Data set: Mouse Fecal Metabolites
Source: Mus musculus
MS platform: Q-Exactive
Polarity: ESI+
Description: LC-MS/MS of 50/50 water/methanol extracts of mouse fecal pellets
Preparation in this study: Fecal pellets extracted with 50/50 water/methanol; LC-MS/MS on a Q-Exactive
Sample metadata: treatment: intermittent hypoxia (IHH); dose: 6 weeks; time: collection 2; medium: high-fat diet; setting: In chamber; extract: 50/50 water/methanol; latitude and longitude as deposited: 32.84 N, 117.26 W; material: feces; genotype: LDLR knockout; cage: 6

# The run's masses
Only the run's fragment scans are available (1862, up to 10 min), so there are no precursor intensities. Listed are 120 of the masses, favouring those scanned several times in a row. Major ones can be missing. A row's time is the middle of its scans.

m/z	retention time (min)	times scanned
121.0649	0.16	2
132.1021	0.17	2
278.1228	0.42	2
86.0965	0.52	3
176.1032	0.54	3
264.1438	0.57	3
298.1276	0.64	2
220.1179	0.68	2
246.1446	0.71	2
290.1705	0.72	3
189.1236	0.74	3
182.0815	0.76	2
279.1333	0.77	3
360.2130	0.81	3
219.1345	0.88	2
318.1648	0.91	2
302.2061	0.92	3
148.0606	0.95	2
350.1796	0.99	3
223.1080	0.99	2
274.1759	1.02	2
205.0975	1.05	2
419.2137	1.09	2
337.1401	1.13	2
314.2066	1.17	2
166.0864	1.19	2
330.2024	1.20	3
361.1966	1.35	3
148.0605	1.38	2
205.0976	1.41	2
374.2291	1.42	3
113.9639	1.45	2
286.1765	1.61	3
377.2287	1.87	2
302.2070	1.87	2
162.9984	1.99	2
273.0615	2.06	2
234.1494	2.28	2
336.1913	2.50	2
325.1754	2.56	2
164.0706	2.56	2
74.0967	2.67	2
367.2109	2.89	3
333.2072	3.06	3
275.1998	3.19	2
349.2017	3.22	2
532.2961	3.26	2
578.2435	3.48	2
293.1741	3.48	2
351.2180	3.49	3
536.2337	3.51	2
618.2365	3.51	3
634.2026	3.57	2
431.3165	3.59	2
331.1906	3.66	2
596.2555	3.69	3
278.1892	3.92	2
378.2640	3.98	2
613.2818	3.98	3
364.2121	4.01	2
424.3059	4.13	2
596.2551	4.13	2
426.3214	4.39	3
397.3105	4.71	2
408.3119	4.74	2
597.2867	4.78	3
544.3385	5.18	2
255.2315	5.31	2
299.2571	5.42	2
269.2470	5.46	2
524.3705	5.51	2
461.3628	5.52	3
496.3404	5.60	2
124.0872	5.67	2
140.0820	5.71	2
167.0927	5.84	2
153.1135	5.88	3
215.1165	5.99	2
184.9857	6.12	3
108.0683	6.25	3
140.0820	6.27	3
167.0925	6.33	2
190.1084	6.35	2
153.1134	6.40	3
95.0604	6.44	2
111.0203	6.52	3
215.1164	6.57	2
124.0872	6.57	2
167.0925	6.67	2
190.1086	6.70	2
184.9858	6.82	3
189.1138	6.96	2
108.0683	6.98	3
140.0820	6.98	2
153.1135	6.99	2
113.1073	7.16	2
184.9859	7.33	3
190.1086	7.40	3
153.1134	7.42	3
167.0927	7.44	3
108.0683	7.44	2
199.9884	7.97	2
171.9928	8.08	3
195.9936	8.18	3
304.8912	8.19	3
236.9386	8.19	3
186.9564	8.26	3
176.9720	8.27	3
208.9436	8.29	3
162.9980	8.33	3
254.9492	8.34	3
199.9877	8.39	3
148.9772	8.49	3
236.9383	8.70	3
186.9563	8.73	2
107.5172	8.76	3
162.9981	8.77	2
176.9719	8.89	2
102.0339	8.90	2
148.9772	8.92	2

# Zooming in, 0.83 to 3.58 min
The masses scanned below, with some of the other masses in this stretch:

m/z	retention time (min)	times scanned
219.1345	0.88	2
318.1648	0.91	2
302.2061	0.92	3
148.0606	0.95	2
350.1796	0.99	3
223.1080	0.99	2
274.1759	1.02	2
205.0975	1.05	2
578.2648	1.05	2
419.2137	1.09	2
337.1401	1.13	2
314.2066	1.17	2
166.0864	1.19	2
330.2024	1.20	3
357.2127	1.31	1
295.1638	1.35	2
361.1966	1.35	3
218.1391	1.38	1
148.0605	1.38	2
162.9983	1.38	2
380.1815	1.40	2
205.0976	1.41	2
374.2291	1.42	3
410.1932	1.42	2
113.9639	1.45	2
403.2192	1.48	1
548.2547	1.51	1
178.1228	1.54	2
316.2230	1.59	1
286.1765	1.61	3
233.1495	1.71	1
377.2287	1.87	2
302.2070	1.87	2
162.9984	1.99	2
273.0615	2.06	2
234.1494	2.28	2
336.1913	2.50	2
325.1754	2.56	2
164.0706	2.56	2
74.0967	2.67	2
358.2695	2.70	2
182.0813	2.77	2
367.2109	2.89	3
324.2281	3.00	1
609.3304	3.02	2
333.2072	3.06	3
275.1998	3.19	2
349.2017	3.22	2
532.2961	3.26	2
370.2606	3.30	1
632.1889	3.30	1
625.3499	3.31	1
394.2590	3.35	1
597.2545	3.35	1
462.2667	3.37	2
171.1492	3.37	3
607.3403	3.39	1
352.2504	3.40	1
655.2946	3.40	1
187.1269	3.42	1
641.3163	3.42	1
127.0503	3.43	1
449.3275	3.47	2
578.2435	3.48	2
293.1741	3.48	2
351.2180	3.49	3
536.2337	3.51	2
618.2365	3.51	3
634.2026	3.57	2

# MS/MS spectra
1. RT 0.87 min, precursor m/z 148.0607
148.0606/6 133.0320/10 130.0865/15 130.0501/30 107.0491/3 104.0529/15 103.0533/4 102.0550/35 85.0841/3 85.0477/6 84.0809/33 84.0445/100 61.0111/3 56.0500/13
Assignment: Composition C5H10NO4+; not identified further.
Peak assignments: 56.0500 C3H6N+ (loss of C2H4O4); 84.0445 C4H6NO+ (loss of CH2O2 + H2O); 102.0550 C4H8NO2+ (loss of CH2O2); 130.0501 C5H8NO3+ (loss of H2O); 148.0606 precursor

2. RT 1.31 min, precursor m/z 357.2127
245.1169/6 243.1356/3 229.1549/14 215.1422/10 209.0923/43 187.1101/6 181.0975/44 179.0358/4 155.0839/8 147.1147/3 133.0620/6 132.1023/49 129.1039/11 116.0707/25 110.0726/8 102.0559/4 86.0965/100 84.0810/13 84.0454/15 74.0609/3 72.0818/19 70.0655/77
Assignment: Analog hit: PyroGlu-Pro-Lys | NCCCCC(NC(=O)C1CCCN1C(=O)C1CCC(=O)N1)C(=O)O | [M+H]+ | delta +2.0157 | +H2. Ion C16H29N4O5+, neutral C16H28N4O5. Treat the relationship as a lead only.
Peak assignments: 70.0655 C4H8N+; 72.0818 C4H10N+; 84.0454 C4H6NO+; 84.0810 C5H10N+; 86.0965 C5H12N+; 132.1023 C6H14NO2+; 181.0975 C9H13N2O2+ (loss of C7H16N2O3); 209.0923 C10H13N2O3+ (loss of C6H16N2O2)

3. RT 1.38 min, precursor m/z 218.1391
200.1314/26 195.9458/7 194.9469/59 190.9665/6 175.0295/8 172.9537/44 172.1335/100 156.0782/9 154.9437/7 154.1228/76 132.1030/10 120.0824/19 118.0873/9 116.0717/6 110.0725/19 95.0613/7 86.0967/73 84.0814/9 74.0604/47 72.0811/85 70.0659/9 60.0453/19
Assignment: Composition C10H20NO4+; not identified further.
Peak assignments: 60.0453 C2H6NO+ (loss of C8H14O3); 70.0659 C4H8N+ (loss of C6H12O4); 72.0811 C4H10N+ (loss of C6H10O4); 74.0604 C3H8NO+ (loss of C7H12O3); 84.0814 C5H10N+ (loss of C5H10O4); 86.0967 C5H12N+ (loss of C5H8O4); 116.0717 C5H10NO2+ (loss of C5H10O2); 118.0873 C5H12NO2+ (loss of C5H8O2); 132.1030 C6H14NO2+ (loss of C4H6O2); 154.1228 C9H16NO+ (loss of CH2O2 + H2O); 172.1335 C9H18NO2+ (loss of CH2O2)

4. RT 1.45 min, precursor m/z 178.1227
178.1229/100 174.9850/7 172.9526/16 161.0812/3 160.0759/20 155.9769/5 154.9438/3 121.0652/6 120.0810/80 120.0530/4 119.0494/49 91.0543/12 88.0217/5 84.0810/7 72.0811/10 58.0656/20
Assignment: Composition C11H16NO+; not identified further.
Possible structures for C11H16NO [M]+ (probability): 0.39 trimethyl(phenacyl)azanium, C[N+](C)(C)CC(=O)c1ccccc1; 0.61 not listed
Peak assignments: 58.0656 C3H8N+ (loss of C8H8O); 72.0811 C4H10N+ (loss of C7H6O); 84.0810 C5H10N+ (loss of C6H6O); 91.0543 C7H7+ (loss of C4H9NO); 119.0494 C8H7O+ (loss of C3H9N); 120.0810 C8H10N+ (loss of C3H6O); 121.0652 C8H9O+ (loss of C3H7N); 178.1229 precursor

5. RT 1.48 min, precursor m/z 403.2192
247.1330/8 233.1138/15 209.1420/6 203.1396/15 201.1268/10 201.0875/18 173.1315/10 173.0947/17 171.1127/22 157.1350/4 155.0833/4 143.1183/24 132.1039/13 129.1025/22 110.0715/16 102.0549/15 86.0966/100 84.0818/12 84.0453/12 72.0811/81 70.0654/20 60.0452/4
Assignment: Likely formula C17H30N4O7 ([M+H]+, ion C17H31N4O7+).
Peak assignments: 60.0452 C2H6NO+; 70.0654 C4H8N+; 72.0811 C4H10N+; 84.0453 C4H6NO+; 84.0818 C5H10N+; 86.0966 C5H12N+; 102.0549 C4H8NO2+; 110.0715 C5H8N3+; 129.1025 C6H13N2O+; 143.1183 C7H15N2O+; 171.1127 C8H15N2O2+; 173.0947 C10H11N3+•; 173.1315 C13H17+; 201.0875 C8H13N2O4+; 201.1268 C14H17O+; 203.1396 C9H19N2O3+; 233.1138 C9H17N2O5+ (loss of C8H14N2O2); 247.1330 C15H19O3+

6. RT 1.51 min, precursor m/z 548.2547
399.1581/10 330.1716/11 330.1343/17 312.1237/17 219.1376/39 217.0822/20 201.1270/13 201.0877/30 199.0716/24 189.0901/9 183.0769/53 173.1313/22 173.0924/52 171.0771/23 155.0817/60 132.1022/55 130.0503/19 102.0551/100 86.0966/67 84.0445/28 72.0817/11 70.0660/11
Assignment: Likely formula C22H37N5O11 ([M+H]+, ion C22H38N5O11+).
Peak assignments: 70.0660 C4H8N+; 72.0817 C4H10N+; 84.0445 C4H6NO+; 86.0966 C5H12N+; 102.0551 C4H8NO2+; 130.0503 C5H8NO3+; 132.1022 C6H14NO2+; 155.0817 C7H11N2O2+; 171.0771 C7H11N2O3+; 173.0924 C7H13N2O3+; 183.0769 C8H11N2O3+; 189.0901 C12H13O2+; 199.0716 C8H11N2O4+; 201.0877 C8H13N2O4+; 201.1270 C14H17O+; 217.0822 C8H13N2O5+; 219.1376 C14H19O2+; 330.1716 C19H24NO4+; 399.1581 C21H23N2O6+

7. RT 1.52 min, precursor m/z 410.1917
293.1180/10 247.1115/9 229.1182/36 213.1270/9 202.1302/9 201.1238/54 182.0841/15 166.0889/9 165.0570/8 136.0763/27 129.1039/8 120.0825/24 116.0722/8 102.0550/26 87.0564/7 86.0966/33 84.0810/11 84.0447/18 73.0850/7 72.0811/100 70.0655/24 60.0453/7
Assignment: Likely formula C19H27N3O7 ([M+H]+, ion C19H28N3O7+).
Possible structures for C19H27N3O7 [M+H]+ (probability): 0.48 Val-Glu-Tyr, CC(C)C(N)C(=O)NC(CCC(=O)O)C(=O)NC(Cc1ccc(O)cc1)C(=O)O; 0.08 Glu-Val-Tyr, CC(C)C(NC(=O)C(N)CCC(=O)O)C(=O)NC(Cc1ccc(O)cc1)C(=O)O; 0.44 not listed
Peak assignments: 60.0453 C2H6NO+; 70.0655 C4H8N+; 72.0811 C4H10N+; 84.0447 C4H6NO+; 84.0810 C5H10N+; 86.0966 C5H12N+; 87.0564 C3H7N2O+; 102.0550 C4H8NO2+; 136.0763 C8H10NO+; 182.0841 C12H10N2+•; 201.1238 C9H17N2O3+; 213.1270 C15H17O+ (loss of C4H11N3O6); 229.1182 C10H17N2O4+ (loss of C9H11NO3); 247.1115 C18H15O+; 293.1180 C17H15N3O2+•

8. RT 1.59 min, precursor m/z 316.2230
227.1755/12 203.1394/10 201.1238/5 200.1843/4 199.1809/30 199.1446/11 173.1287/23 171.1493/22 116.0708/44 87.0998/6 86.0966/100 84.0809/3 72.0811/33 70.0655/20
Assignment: Likely formula C15H29N3O4 ([M+H]+, ion C15H30N3O4+).
Peak assignments: 70.0655 C4H8N+; 72.0811 C4H10N+; 86.0966 C5H12N+; 116.0708 C5H10NO2+; 171.1493 C9H19N2O+ (loss of C6H11NO3); 173.1287 C8H17N2O2+ (loss of C7H13NO2); 199.1446 C10H19N2O2+ (loss of C5H11NO2); 199.1809 C11H23N2O+ (loss of C4H7NO3); 201.1238 C9H17N2O3+ (loss of C6H13NO); 203.1394 C9H19N2O3+ (loss of C6H11NO); 227.1755 C12H23N2O2+ (loss of C3H7NO2)

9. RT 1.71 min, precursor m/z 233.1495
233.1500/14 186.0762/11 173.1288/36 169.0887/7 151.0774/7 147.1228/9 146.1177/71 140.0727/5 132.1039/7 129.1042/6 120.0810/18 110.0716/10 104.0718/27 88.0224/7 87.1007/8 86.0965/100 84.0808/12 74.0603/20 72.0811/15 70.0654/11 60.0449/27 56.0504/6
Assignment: Level 3: related to the [M+H]+ ion of Ser-Ile, CCC(C)C(NC(=O)C(N)CO)C(=O)O, with +CH2 (+14.0157 Da). So [M+H]+ of C10H20N2O4. Treat the relationship as a lead only.
Peak assignments: 56.0504 C3H6N+ (loss of C7H15NO4); 60.0449 C2H6NO+ (loss of C8H15NO3); 70.0654 C4H8N+ (loss of C6H13NO4); 72.0811 C4H10N+ (loss of C6H11NO4); 74.0603 C3H8NO+ (loss of C7H13NO3); 84.0808 C5H10N+ (loss of C5H11NO4); 86.0965 C5H12N+ (loss of C5H9NO4); 146.1177 C7H16NO2+ (loss of C3H5NO2); 173.1288 C8H17N2O2+ (loss of C2H4O2); 233.1500 precursor

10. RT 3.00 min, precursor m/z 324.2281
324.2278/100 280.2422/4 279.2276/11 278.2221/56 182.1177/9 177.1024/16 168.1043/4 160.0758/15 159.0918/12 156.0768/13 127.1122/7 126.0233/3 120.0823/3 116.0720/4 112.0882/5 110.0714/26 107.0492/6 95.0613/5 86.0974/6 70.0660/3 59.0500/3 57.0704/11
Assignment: Likely formula C17H29N3O3 ([M+H]+, ion C17H30N3O3+). Likely class: Carboxylic acids and derivatives.
Possible structures for C17H29N3O3 [M+H]+ (probability): 0.15 His-C11:0, CCCCCCCCCCC(=O)NC(Cc1ncc[nH]1)C(=O)O; 0.03 3-(1H-imidazol-5-yl)-2-(undecanoylamino)propanoic acid, CCCCCCCCCCC(=O)NC(Cc1cnc[nH]1)C(=O)O (in silico); 0.82 not listed
Peak assignments: 57.0704 C4H9+; 59.0500 C3H7O+; 70.0660 C4H8N+; 86.0974 C5H12N+; 95.0613 C5H7N2+; 107.0492 C7H7O+; 110.0714 C5H8N3+; 127.1122 C8H15O+ (loss of C9H15N3O2); 156.0768 C6H10N3O2+ (loss of C11H20O); 159.0918 C10H11N2+; 160.0758 C10H10NO+; 177.1024 C10H13N2O+ (loss of C7H17NO2); 182.1177 C10H16NO2+ (loss of C7H14N2O); 278.2221 C16H28N3O+ (loss of CH2O2); 324.2278 precursor

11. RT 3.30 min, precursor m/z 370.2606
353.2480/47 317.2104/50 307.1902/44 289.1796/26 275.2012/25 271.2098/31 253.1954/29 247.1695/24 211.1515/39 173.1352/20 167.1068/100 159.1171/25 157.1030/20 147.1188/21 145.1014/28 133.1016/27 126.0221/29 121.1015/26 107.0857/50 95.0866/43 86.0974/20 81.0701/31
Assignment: Likely formula C20H32O5 ([M+NH4]+, ion C20H36NO5+).
Peak assignments: 81.0701 C6H9+; 95.0866 C7H11+; 107.0857 C8H11+; 121.1015 C9H13+; 133.1016 C10H13+; 145.1014 C11H13+; 159.1171 C12H15+; 167.1068 C10H15O2+; 253.1954 C19H25+; 275.2012 C18H27O2+; 289.1796 C18H25O3+; 307.1902 C18H27O4+; 317.2104 C20H29O3+ (loss of 2 H2O + NH3)

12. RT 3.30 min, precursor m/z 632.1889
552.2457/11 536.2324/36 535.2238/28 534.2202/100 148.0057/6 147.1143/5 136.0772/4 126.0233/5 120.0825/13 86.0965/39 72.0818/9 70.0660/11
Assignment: Small ions: 86.0965 C5H12N+, 72.0818 C4H10N+, 70.0660 C4H8N+. Commonly read as 86.0965 (leucine or isoleucine immonium), though other structures fit. No formula scored well. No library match.

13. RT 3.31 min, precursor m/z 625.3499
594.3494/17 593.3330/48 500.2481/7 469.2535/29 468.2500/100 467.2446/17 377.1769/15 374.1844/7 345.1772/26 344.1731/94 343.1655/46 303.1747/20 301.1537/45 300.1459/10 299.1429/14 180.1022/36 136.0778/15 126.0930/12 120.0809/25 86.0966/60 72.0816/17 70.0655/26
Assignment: Small ions: 120.0809 C8H10N+, 86.0966 C5H12N+, 72.0816 C4H10N+, 70.0655 C4H8N+. Commonly read as 120.0809 (phenylalanine immonium), 86.0966 (leucine or isoleucine immonium), 70.0655 (proline immonium), though other structures fit. No formula scored well. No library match.

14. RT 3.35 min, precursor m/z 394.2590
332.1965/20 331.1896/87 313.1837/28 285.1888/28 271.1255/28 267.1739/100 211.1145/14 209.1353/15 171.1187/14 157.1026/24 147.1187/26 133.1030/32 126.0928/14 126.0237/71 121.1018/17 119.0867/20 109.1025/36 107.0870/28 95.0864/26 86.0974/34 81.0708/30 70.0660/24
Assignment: Ion formula probably C22H36NO5+.

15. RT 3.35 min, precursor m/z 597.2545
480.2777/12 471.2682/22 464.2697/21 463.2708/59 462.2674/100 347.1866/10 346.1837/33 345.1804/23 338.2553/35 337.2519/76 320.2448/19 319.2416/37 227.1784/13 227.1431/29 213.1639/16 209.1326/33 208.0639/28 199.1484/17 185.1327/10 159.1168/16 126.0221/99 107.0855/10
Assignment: Tentatively 3-Sulfocholyltaurine, CC(CCC(=O)NCCS(=O)(=O)O)C1CCC2C3C(O)CC4CC(OS(=O)(=O)O)CCC4(C)C3CC(O)C12C or a related isomer (C26H45NO10S2, [M+H]+). Likely class: Steroids and steroid derivatives. The selected precursor is its M+1 isotope peak.

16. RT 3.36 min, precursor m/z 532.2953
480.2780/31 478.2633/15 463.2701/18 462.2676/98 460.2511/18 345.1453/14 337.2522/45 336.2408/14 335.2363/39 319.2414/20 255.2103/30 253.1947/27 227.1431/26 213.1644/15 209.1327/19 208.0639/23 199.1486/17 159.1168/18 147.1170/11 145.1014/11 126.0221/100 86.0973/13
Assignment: Likely formula C26H45NO8S ([M+H]+, ion C26H46NO8S+). A better scan would help confirm this.
Possible structures for C26H45NO8S [M+H]+ (probability): 0.08 CC(CC(O)C(=O)NCCS(=O)(=O)O)C1CC(O)C2C3C(O)CC4CC(O)CCC4(C)C3CCC12C; 0.07 CC(CC(O)C(=O)NCCS(=O)(=O)O)C1CCC2C3C(O)C(O)C4CC(O)CCC4(C)C3CCC12C (in silico); 0.85 not listed
Peak assignments: 86.0973 C5H12N+; 126.0221 C2H8NO3S+; 145.1014 C11H13+; 147.1170 C11H15+; 159.1168 C12H15+; 199.1486 C15H19+; 208.0639 C7H14NO4S+; 209.1327 C16H17+; 213.1644 C16H21+; 227.1431 C16H19O+; 253.1947 C19H25+; 255.2103 C19H27+; 319.2414 C24H31+; 335.2363 C24H31O+; 337.2522 C24H33O+; 460.2511 C26H38NO4S+; 478.2633 C26H40NO5S+ (loss of 3 H2O)

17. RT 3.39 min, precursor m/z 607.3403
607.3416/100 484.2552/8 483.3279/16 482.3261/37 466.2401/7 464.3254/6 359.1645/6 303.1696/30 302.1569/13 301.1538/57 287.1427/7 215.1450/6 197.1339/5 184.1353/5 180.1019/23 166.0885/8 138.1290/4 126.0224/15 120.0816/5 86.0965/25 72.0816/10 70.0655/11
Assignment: Small ions: 138.1290 C9H16N+, 120.0816 C8H10N+, 86.0965 C5H12N+, 72.0816 C4H10N+, 70.0655 C4H8N+. Commonly read as 86.0965 (leucine or isoleucine immonium), 70.0655 (proline immonium), though other structures fit. No formula scored well. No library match.

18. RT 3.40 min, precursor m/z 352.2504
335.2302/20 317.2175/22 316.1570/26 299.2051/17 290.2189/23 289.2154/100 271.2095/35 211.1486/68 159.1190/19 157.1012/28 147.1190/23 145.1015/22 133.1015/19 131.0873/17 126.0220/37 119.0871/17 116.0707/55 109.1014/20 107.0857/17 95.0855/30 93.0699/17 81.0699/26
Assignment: Ion formula probably C20H34NO4+. Some main peaks are unassigned, so the spectrum may be mixed.

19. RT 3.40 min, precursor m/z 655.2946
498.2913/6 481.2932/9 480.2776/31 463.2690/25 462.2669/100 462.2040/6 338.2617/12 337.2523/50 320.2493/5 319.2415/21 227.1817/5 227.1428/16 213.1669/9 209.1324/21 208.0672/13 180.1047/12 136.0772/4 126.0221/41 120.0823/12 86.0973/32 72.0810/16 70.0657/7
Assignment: Likely formula C28H47NO11S2 ([M+NH4]+, ion C28H51N2O11S2+).
Peak assignments: 70.0657 C4H8N+; 72.0810 C4H10N+; 86.0973 C5H12N+; 126.0221 C2H8NO3S+; 180.1047 C7H18NO2S+; 208.0672 C10H12N2OS+•; 213.1669 C13H25S+; 227.1428 C16H19O+; 227.1817 C14H27S+

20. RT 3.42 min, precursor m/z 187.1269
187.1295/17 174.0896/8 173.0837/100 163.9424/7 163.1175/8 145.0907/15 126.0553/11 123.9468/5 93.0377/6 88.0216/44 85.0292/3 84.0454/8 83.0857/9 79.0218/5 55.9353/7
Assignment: Ion formula probably C9H19N2S+. The call may need more than this one scan. Some main peaks are unassigned, so the spectrum may be mixed.

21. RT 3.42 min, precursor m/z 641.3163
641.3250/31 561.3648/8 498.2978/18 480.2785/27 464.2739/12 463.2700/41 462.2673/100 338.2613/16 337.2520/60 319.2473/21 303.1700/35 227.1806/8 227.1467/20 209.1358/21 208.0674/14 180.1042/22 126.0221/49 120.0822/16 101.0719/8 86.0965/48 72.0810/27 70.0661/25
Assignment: Small ions: 101.0719 C4H9N2O+, 86.0965 C5H12N+, 72.0810 C4H10N+, 70.0661 C4H8N+. Commonly read as 86.0965 (leucine or isoleucine immonium), 70.0661 (proline immonium), though other structures fit. No formula scored well. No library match.

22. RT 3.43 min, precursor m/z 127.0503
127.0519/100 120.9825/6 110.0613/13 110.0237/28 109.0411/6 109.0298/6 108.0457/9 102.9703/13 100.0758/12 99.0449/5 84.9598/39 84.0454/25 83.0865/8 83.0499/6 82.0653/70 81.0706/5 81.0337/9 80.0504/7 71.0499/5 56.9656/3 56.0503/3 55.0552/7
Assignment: Mass differences fit NH3 to 110.0237, HNCO to 84.0454. Small ions: 110.0237 C5H4NO2+, 99.0449 C5H7O2+, 84.0454 C4H6NO+, 83.0499 C5H7O+, 80.0504 C5H6N+, 71.0499 C4H7O+, 55.0552 C4H7+. Commonly read as 84.0454 (glutamate or glutamine fragment), though other structures fit. No formula scored well. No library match.

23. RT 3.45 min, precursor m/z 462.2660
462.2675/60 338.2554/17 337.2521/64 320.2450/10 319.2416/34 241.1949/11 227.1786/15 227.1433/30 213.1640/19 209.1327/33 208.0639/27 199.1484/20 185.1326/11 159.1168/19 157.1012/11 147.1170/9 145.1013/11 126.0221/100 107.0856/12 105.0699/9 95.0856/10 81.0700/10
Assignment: Ion formula probably C26H40NO4S+. Possibly formed in the source.
Peak assignments: 81.0700 C6H9+; 95.0856 C7H11+; 105.0699 C8H9+; 107.0856 C8H11+; 126.0221 C2H8NO3S+; 145.1013 C11H13+; 147.1170 C11H15+; 157.1012 C12H13+; 159.1168 C12H15+; 185.1326 C14H17+; 199.1484 C15H19+; 208.0639 C7H14NO4S+; 209.1327 C16H17+; 213.1640 C16H21+; 227.1433 C16H19O+; 227.1786 C17H23+; 241.1949 C18H25+; 319.2416 C24H31+; 337.2521 C24H33O+ (loss of C2H7NO3S); 462.2675 precursor

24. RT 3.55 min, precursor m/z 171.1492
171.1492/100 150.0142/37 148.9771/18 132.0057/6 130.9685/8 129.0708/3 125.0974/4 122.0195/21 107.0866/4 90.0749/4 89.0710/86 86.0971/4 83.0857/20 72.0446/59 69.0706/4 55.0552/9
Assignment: Tentatively 3-Cyclohexyl-1,1-dimethylurea, CN(C)C(=O)NC1CCCCC1 (C9H18N2O, [M+H]+).
Possible structures for C9H18N2O [M+H]+ (probability): 0.62 3-Cyclohexyl-1,1-dimethylurea, CN(C)C(=O)NC1CCCCC1; 0.38 not listed
Peak assignments: 55.0552 C4H7+ (loss of C5H12N2O); 69.0706 C5H9+ (loss of C4H10N2O); 72.0446 C3H6NO+ (loss of C6H13N); 83.0857 C6H11+ (loss of C3H8N2O); 86.0971 C5H12N+ (loss of C4H7NO); 89.0710 C3H9N2O+ (loss of C6H10); 107.0866 C8H11+; 171.1492 precursor

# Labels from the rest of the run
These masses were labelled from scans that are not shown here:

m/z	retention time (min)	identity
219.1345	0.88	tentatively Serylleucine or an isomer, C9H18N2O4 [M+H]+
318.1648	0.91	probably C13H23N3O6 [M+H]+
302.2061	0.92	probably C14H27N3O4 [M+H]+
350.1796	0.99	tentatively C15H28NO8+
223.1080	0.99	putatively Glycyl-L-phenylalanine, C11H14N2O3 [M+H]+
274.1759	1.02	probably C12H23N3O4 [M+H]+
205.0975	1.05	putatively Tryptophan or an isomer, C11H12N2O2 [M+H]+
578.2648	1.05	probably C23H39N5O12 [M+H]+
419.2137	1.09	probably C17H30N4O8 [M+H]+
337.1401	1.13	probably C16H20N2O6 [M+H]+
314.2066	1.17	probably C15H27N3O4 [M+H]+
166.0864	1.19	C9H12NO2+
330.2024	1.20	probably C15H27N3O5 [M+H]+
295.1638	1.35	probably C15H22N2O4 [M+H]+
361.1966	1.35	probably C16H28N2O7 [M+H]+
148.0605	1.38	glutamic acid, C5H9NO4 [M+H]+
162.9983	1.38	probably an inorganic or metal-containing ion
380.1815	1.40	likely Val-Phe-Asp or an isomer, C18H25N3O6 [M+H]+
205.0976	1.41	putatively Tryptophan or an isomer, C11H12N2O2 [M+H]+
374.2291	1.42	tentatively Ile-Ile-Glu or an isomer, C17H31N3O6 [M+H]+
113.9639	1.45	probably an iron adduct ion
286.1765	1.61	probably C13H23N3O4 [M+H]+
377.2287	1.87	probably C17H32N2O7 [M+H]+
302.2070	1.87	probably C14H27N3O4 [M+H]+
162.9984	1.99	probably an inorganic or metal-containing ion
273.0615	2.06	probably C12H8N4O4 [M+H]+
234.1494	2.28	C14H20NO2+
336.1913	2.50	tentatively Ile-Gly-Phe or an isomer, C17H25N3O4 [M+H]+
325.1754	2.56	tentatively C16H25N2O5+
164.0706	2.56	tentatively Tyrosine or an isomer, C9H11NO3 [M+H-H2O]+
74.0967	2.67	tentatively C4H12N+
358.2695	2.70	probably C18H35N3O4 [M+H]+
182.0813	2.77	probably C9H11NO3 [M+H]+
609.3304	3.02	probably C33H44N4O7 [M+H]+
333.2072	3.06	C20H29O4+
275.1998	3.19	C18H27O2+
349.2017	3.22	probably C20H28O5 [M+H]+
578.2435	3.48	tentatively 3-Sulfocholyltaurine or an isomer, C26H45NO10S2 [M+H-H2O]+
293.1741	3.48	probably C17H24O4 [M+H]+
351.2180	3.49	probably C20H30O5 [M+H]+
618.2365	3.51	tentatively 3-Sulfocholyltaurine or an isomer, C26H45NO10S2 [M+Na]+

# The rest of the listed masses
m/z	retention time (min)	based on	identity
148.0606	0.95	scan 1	C5H10NO4+
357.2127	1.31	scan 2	probably C16H28N4O5 [M+H]+
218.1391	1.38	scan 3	C10H20NO4+
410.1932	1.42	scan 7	probably C19H27N3O7 [M+H]+
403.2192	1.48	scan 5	probably C17H30N4O7 [M+H]+
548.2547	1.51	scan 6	probably C22H37N5O11 [M+H]+
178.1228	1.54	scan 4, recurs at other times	C11H16NO+ (perhaps background, or a peak's tail)
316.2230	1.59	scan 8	probably C15H29N3O4 [M+H]+
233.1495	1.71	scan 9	probably C10H20N2O4 [M+H]+
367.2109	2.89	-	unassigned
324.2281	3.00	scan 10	probably C17H29N3O3 [M+H]+
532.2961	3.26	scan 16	probably C26H45NO8S [M+H]+
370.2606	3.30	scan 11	probably C20H32O5 [M+NH4]+
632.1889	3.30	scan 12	unassigned
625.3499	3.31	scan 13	unassigned
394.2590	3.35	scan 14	tentatively C22H36NO5+
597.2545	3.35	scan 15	perhaps an isotope peak of C26H46NO10S2+
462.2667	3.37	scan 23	tentatively C26H40NO4S+
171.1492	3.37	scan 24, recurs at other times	tentatively 3-Cyclohexyl-1,1-dimethylurea, C9H18N2O [M+H]+ (perhaps background, or a peak's tail)
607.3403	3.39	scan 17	unassigned
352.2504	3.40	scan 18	tentatively C20H34NO4+ (the spectrum may be mixed)
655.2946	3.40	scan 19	probably C28H47NO11S2 [M+NH4]+
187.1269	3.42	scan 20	tentatively C9H19N2S+ (the spectrum may be mixed)
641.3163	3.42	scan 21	unassigned
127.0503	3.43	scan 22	unassigned
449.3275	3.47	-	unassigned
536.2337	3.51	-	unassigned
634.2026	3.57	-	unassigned